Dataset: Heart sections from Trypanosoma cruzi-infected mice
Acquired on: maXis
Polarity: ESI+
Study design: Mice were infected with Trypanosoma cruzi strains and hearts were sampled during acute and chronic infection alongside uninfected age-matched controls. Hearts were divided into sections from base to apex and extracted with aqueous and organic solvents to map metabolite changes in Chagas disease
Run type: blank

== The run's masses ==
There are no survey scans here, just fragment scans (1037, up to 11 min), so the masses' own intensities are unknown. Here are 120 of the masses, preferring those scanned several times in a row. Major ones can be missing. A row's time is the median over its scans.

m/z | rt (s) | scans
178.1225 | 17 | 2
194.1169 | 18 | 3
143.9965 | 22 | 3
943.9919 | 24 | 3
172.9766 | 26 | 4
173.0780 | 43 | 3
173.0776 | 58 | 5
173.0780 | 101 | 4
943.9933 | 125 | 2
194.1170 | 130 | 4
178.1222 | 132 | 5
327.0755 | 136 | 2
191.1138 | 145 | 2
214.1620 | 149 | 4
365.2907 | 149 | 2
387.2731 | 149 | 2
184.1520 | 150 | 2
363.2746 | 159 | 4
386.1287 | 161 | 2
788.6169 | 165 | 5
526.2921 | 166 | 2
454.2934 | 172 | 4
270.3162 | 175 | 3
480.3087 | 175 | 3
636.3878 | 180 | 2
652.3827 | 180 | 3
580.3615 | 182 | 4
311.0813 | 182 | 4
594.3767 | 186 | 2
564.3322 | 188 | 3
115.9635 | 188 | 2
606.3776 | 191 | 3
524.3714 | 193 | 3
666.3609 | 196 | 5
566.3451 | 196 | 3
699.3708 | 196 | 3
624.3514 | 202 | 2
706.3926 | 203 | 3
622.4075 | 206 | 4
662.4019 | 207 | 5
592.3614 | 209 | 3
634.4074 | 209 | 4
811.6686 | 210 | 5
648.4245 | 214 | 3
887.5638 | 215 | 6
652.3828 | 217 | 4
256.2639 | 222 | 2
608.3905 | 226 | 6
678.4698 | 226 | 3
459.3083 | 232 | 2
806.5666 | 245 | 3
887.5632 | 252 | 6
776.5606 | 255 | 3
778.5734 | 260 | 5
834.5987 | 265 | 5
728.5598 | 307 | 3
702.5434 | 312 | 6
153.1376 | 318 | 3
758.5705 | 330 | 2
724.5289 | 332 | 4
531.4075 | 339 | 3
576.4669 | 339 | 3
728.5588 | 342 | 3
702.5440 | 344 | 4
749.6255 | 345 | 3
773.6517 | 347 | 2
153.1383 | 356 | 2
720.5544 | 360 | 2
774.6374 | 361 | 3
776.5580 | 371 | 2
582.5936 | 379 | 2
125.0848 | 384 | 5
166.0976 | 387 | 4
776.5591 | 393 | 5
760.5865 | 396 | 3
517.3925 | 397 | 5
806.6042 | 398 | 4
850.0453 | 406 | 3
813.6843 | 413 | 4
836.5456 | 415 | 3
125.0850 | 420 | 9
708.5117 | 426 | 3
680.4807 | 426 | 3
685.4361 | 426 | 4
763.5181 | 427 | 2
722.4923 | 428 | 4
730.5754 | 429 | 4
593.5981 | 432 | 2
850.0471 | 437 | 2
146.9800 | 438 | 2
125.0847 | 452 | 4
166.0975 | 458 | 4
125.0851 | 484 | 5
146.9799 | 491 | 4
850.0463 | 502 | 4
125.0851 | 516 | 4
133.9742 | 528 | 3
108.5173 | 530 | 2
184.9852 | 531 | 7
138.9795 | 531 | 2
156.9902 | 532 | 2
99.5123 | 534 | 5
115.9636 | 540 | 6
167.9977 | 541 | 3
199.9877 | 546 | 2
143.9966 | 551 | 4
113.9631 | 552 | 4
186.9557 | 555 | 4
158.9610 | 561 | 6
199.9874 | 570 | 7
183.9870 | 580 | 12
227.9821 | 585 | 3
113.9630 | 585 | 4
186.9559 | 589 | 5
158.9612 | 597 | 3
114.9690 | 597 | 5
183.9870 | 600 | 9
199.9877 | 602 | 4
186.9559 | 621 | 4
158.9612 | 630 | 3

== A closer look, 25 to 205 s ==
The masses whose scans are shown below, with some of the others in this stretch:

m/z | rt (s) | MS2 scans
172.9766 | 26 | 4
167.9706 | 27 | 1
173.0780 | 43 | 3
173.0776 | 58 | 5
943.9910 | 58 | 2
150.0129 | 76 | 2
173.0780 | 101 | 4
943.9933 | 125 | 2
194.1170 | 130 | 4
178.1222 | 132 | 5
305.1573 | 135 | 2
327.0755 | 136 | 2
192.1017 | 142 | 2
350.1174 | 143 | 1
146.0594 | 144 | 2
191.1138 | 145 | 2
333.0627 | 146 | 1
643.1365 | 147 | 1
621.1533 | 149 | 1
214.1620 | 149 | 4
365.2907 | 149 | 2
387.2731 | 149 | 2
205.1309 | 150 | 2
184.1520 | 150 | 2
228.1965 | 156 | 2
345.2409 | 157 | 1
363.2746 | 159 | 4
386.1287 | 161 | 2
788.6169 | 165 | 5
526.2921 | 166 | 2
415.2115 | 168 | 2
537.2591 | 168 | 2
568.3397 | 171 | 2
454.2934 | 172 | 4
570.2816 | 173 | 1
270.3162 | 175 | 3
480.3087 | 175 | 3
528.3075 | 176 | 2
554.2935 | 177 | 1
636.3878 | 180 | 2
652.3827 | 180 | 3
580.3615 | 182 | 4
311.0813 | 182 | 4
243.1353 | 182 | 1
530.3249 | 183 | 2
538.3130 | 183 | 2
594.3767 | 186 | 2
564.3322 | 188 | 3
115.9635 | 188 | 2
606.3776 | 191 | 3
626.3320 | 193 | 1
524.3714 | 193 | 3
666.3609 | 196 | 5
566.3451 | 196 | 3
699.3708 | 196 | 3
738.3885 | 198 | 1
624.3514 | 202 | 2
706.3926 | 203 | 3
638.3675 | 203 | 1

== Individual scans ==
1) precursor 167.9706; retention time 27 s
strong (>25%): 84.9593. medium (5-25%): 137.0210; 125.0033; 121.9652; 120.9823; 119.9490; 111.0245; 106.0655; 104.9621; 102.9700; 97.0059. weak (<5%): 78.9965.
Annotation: Precursor loses CH2O2 to 121.9652.

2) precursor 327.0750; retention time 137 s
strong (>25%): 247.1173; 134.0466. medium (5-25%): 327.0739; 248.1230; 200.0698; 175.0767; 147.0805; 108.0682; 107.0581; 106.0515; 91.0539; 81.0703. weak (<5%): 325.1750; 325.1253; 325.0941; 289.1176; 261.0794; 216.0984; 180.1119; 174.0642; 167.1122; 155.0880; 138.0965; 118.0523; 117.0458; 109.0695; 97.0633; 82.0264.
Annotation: Precursor loses SO3 to 247.1173. By mass alone: 91.0539 C7H7+, 81.0703 C6H9+.

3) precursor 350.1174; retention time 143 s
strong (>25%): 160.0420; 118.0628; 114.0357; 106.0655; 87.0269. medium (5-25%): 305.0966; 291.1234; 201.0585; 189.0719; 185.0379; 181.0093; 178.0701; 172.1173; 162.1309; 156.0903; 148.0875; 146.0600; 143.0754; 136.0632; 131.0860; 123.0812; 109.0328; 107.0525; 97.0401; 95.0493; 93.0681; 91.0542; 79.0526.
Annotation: Tentatively Ampicillin, CC1(C)SC2C(NC(=O)C(N)c3ccccc3)C(=O)N2C1C(=O)O or a related isomer (C16H19N3O4S, [M+H]+). (p = 0.61).
Assigned peaks:
87.0269 C4H7S+
91.0542 C7H7+
95.0493 C6H7O+
97.0401 C4H5N2O+
106.0655 C7H8N+
107.0525 C4H11OS+
114.0357 C5H8NS+
136.0632 C7H8N2O+•
146.0600 C9H8NO+
148.0875 C10H12O+•
160.0420 C6H10NO2S+ loss of C10H10N2O2
189.0719 C12H13S+ loss of C4H7N3O4

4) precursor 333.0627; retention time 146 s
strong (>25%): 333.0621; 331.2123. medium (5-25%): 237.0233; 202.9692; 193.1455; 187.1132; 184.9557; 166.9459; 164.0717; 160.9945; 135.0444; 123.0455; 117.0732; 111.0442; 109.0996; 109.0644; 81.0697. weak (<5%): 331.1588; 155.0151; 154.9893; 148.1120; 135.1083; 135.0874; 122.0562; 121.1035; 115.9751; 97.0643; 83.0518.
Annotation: Tentative composition C12H14N4NaO4S+. Another ion of the same compound would help confirm this.

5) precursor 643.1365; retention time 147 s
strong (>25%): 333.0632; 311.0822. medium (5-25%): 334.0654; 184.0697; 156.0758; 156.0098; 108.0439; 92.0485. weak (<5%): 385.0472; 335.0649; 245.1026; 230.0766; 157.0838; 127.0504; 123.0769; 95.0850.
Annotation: The ion is C24H28N8NaO8S2+. (p = 1.00). Likely class: Benzene and substituted derivatives.
Assigned peaks:
92.0485 C6H6N+
95.0850 C7H11+
108.0439 C6H6NO+
156.0098 C6H6NO2S+
156.0758 C6H10N3O2+

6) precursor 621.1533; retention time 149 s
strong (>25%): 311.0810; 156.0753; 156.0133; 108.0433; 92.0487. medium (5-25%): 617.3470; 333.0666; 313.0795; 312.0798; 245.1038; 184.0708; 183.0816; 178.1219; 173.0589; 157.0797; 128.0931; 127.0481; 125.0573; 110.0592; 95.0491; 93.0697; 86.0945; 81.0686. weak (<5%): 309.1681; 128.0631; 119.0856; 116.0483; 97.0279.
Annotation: The ion is C24H29N8O8S2+. (p = 0.99). Likely class: Benzene and substituted derivatives.
Assigned peaks:
81.0686 C6H9+
92.0487 C6H6N+
93.0697 C7H9+
95.0491 C6H7O+
97.0279 C5H5O2+
108.0433 C6H6NO+
110.0592 C6H8NO+
116.0483 C8H6N+
119.0856 C9H11+
156.0753 C6H10N3O2+
178.1219 C11H16NO+

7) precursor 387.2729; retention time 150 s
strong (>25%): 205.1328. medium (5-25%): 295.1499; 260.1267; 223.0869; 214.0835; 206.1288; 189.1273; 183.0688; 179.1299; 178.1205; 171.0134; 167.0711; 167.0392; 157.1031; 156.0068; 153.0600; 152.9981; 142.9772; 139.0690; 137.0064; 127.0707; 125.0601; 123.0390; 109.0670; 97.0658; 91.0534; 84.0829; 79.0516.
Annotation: The ion is C20H36N4NaO2+. A better scan would help confirm this. (p = 0.96).
Assigned peaks:
91.0534 C7H7+
125.0601 C7H9O2+
179.1299 C11H17NO+•
189.1273 C13H17O+ loss of C7H19N4NaO
205.1328 C12H17N2O+ loss of C8H19N2NaO
206.1288 C11H16N3O+ loss of C9H20NNaO
214.0835 C11H13NNaO2+ loss of C9H23N3

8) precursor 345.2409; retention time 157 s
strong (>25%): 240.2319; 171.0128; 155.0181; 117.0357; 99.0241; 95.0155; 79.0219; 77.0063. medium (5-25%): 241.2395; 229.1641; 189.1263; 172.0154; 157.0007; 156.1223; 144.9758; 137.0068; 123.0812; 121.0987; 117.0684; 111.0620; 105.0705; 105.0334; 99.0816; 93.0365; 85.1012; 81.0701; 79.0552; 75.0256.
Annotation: Tentative composition C22H33O3+. A better scan would help confirm this. Some main peaks are unassigned, so the spectrum may be mixed.

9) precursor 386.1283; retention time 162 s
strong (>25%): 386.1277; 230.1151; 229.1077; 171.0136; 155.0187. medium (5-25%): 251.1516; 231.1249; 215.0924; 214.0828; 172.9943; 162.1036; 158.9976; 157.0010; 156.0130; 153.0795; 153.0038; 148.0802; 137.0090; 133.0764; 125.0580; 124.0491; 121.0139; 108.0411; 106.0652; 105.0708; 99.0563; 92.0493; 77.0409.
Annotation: Ion C18H20N5O3S+, likely [M+H]+ of C18H19N5O3S; structure open. (p = 0.96).
Assigned peaks:
77.0409 C3H9S+
92.0493 C6H6N+
106.0652 C7H8N+
121.0139 C4HN4O+
124.0491 C5H6N3O+
125.0580 C5H7N3O+•
133.0764 C8H9N2+
137.0090 C4HN4O2+
153.0038 C4HN4O3+
155.0187 C4H3N4O3+
214.0828 C11H10N4O+•
215.0924 C11H11N4O+ loss of C7H9NO2S
229.1077 C12H13N4O+ loss of C6H7NO2S
230.1151 C12H14N4O+•
231.1249 C14H17NO2+•
386.1277 precursor

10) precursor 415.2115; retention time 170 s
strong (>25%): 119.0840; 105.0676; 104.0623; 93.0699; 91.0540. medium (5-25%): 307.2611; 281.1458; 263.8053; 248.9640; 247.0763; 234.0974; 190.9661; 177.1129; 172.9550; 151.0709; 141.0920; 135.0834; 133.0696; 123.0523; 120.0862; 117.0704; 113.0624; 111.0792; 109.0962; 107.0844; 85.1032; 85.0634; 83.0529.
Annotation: The ion is C24H31O6+. A better scan would help confirm this.

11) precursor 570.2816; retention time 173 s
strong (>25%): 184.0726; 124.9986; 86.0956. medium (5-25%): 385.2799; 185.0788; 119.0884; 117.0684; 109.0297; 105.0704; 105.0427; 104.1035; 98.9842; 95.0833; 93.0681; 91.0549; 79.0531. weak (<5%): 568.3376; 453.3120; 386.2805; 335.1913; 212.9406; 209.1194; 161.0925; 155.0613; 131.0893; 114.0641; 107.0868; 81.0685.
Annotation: By mass alone: 86.0956 C5H12N+, 79.0531 C6H7+.

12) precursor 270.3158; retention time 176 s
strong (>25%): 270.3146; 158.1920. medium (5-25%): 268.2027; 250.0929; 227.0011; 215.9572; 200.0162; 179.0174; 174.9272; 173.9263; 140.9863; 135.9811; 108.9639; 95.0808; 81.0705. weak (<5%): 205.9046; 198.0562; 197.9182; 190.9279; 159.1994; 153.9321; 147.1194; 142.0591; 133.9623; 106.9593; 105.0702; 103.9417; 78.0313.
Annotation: Tentative composition C18H40N+.

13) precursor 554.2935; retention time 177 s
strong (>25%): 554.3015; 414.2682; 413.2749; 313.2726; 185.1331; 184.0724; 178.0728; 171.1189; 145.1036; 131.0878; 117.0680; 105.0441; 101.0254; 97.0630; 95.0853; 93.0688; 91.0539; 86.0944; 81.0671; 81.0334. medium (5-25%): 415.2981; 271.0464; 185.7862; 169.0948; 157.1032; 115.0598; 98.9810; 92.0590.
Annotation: By mass alone: 105.0441 C6H5N2+, 95.0853 C7H11+, 93.0688 C7H9+, 91.0539 C7H7+, 81.0334 C5H5O+.

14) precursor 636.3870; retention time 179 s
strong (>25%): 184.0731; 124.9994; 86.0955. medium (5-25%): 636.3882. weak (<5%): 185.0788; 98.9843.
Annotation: Tentative composition C31H59NO10P+.
Assigned peaks:
86.0955 C5H12N+
98.9843 H4O4P+
636.3882 precursor

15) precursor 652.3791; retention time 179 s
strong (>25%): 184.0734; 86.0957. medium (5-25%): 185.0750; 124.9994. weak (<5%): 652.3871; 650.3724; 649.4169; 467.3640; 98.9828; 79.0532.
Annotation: Tentative composition C31H59NO11P+.
Assigned peaks:
86.0957 C5H12N+

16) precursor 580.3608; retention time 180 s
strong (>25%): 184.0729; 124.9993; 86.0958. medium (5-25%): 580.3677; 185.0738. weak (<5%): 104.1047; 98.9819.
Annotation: Ion C28H55NO9P+, likely [M+H]+ of C28H54NO9P; structure open. (p = 0.93).
Assigned peaks:
86.0958 C5H12N+

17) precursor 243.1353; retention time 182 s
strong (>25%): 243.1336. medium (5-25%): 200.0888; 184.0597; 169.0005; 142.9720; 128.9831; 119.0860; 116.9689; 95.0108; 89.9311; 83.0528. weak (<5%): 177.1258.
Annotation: Tentative composition C14H20NaO2+. A better scan would help confirm this.

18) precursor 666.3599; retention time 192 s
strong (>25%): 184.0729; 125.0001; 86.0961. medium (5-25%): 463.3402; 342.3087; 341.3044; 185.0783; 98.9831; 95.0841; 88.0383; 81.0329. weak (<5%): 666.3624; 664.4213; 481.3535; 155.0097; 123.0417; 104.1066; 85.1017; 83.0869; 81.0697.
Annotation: Tentatively the lipid PS 25:2;O2 (C31H56NO12P, [M+H]+). (p = 0.86).
Assigned peaks:
81.0329 C5H5O+
85.1017 C6H13+
86.0961 C5H12N+
88.0383 C3H6NO2+
95.0841 C7H11+
98.9831 H4O4P+
104.1066 C5H14NO+
155.0097 C3H8O5P+
341.3044 C21H41O3+
463.3402 C28H47O5+
666.3624 precursor

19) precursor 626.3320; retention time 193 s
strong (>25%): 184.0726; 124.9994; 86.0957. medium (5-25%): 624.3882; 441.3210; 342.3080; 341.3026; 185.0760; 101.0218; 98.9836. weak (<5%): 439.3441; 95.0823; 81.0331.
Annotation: Tentatively the lipid PS 22:1;O2 (C28H52NO12P, [M+H]+). (p = 0.69).
Assigned peaks:
81.0331 C5H5O+
86.0957 C5H12N+
98.9836 H4O4P+
341.3026 C21H41O3+
441.3210 C25H45O6+ loss of C3H8NO6P

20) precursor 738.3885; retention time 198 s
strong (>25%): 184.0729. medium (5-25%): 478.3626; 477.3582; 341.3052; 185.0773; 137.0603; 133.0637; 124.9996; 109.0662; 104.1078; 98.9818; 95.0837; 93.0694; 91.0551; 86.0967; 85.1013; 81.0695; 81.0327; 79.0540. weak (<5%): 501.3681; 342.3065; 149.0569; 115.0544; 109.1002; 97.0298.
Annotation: By mass alone: 93.0694 C7H9+, 86.0967 C5H12N+, 85.1013 C6H13+, 81.0695 C6H9+, 79.0540 C6H7+.

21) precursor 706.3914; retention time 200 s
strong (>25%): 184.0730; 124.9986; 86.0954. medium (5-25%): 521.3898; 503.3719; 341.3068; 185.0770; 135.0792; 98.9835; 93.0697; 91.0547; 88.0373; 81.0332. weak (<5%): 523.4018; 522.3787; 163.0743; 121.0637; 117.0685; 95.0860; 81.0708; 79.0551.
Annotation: Ion C34H61NO12P+, likely [M+H]+ of C34H60NO12P; structure open. (p = 0.78). Likely class: Glycerophospholipids.
Assigned peaks:
81.0332 C5H5O+
86.0954 C5H12N+
91.0547 C7H7+
93.0697 C7H9+
95.0860 C7H11+
98.9835 H4O4P+
121.0637 C8H9O+
135.0792 C9H11O+
341.3068 C24H39N+•
503.3719 C31H51O5+

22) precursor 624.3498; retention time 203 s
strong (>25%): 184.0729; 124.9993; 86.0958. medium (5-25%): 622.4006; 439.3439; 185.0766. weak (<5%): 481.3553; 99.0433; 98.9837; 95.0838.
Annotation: Tentatively the lipid PS 23:1;O (C29H54NO11P, [M+H]+). (p = 0.86).
Assigned peaks:
86.0958 C5H12N+
99.0433 C5H7O2+

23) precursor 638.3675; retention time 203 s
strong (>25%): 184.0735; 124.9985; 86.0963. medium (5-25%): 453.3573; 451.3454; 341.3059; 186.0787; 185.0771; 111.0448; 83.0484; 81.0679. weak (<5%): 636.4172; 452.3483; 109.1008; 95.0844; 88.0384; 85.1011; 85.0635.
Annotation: Tentatively the lipid PS 24:1;O (C30H56NO11P, [M+H]+). A better scan would help confirm this. (p = 0.57).
Assigned peaks:
83.0484 C5H7O+
85.0635 C5H9O+
86.0963 C5H12N+
95.0844 C7H11+
109.1008 C8H13+
341.3059 C24H39N+•
453.3573 C27H49O5+ loss of C3H8NO6P

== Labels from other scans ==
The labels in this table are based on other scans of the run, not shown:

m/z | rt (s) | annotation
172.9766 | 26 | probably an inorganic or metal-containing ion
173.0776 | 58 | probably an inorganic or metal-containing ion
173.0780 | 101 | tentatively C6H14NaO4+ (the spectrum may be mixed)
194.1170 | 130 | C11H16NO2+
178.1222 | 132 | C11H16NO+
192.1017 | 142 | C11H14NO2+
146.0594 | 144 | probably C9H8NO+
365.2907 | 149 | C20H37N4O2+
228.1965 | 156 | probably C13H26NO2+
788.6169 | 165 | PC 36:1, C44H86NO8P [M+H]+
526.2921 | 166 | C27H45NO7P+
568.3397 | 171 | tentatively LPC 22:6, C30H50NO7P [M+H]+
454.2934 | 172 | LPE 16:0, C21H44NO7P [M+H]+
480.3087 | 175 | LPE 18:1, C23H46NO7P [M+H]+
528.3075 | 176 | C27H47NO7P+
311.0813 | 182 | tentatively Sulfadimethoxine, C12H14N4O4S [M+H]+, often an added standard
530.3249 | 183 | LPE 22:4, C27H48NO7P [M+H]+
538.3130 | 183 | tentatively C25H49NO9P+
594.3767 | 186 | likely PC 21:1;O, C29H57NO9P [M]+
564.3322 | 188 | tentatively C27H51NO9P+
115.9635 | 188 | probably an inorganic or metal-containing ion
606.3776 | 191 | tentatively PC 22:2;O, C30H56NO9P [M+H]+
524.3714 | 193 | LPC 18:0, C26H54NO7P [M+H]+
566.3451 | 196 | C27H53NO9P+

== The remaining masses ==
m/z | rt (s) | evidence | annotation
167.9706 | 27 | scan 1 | unlabelled
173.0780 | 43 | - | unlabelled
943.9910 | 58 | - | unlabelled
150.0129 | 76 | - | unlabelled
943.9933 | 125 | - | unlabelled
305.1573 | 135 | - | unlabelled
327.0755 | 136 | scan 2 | unlabelled
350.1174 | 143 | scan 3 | tentatively Ampicillin or an isomer, C16H19N3O4S [M+H]+
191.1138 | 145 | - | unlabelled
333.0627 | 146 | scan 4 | tentatively C12H14N4NaO4S+
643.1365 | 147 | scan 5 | C24H28N8NaO8S2+
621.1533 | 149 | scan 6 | C24H29N8O8S2+
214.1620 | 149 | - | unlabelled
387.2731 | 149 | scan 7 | probably C20H36N4NaO2+
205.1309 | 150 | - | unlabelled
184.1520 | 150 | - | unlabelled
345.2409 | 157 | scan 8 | tentatively C22H33O3+ (the spectrum may be mixed)
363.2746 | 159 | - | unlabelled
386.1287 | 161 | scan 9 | probably C18H19N5O3S [M+H]+
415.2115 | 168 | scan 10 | probably C24H31O6+
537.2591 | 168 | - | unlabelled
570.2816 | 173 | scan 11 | unlabelled
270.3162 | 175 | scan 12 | tentatively C18H40N+
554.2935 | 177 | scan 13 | unlabelled
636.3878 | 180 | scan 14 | tentatively C31H59NO10P+
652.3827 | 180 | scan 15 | tentatively C31H59NO11P+
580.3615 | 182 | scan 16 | probably C28H54NO9P [M+H]+
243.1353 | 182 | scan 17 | tentatively C14H20NaO2+
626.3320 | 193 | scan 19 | tentatively PS 22:1;O2, C28H52NO12P [M+H]+
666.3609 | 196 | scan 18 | tentatively PS 25:2;O2, C31H56NO12P [M+H]+
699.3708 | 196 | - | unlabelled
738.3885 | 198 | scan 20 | unlabelled
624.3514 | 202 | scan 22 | tentatively PS 23:1;O, C29H54NO11P [M+H]+
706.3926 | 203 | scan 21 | probably C34H60NO12P [M+H]+
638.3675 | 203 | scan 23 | tentatively PS 24:1;O, C30H56NO11P [M+H]+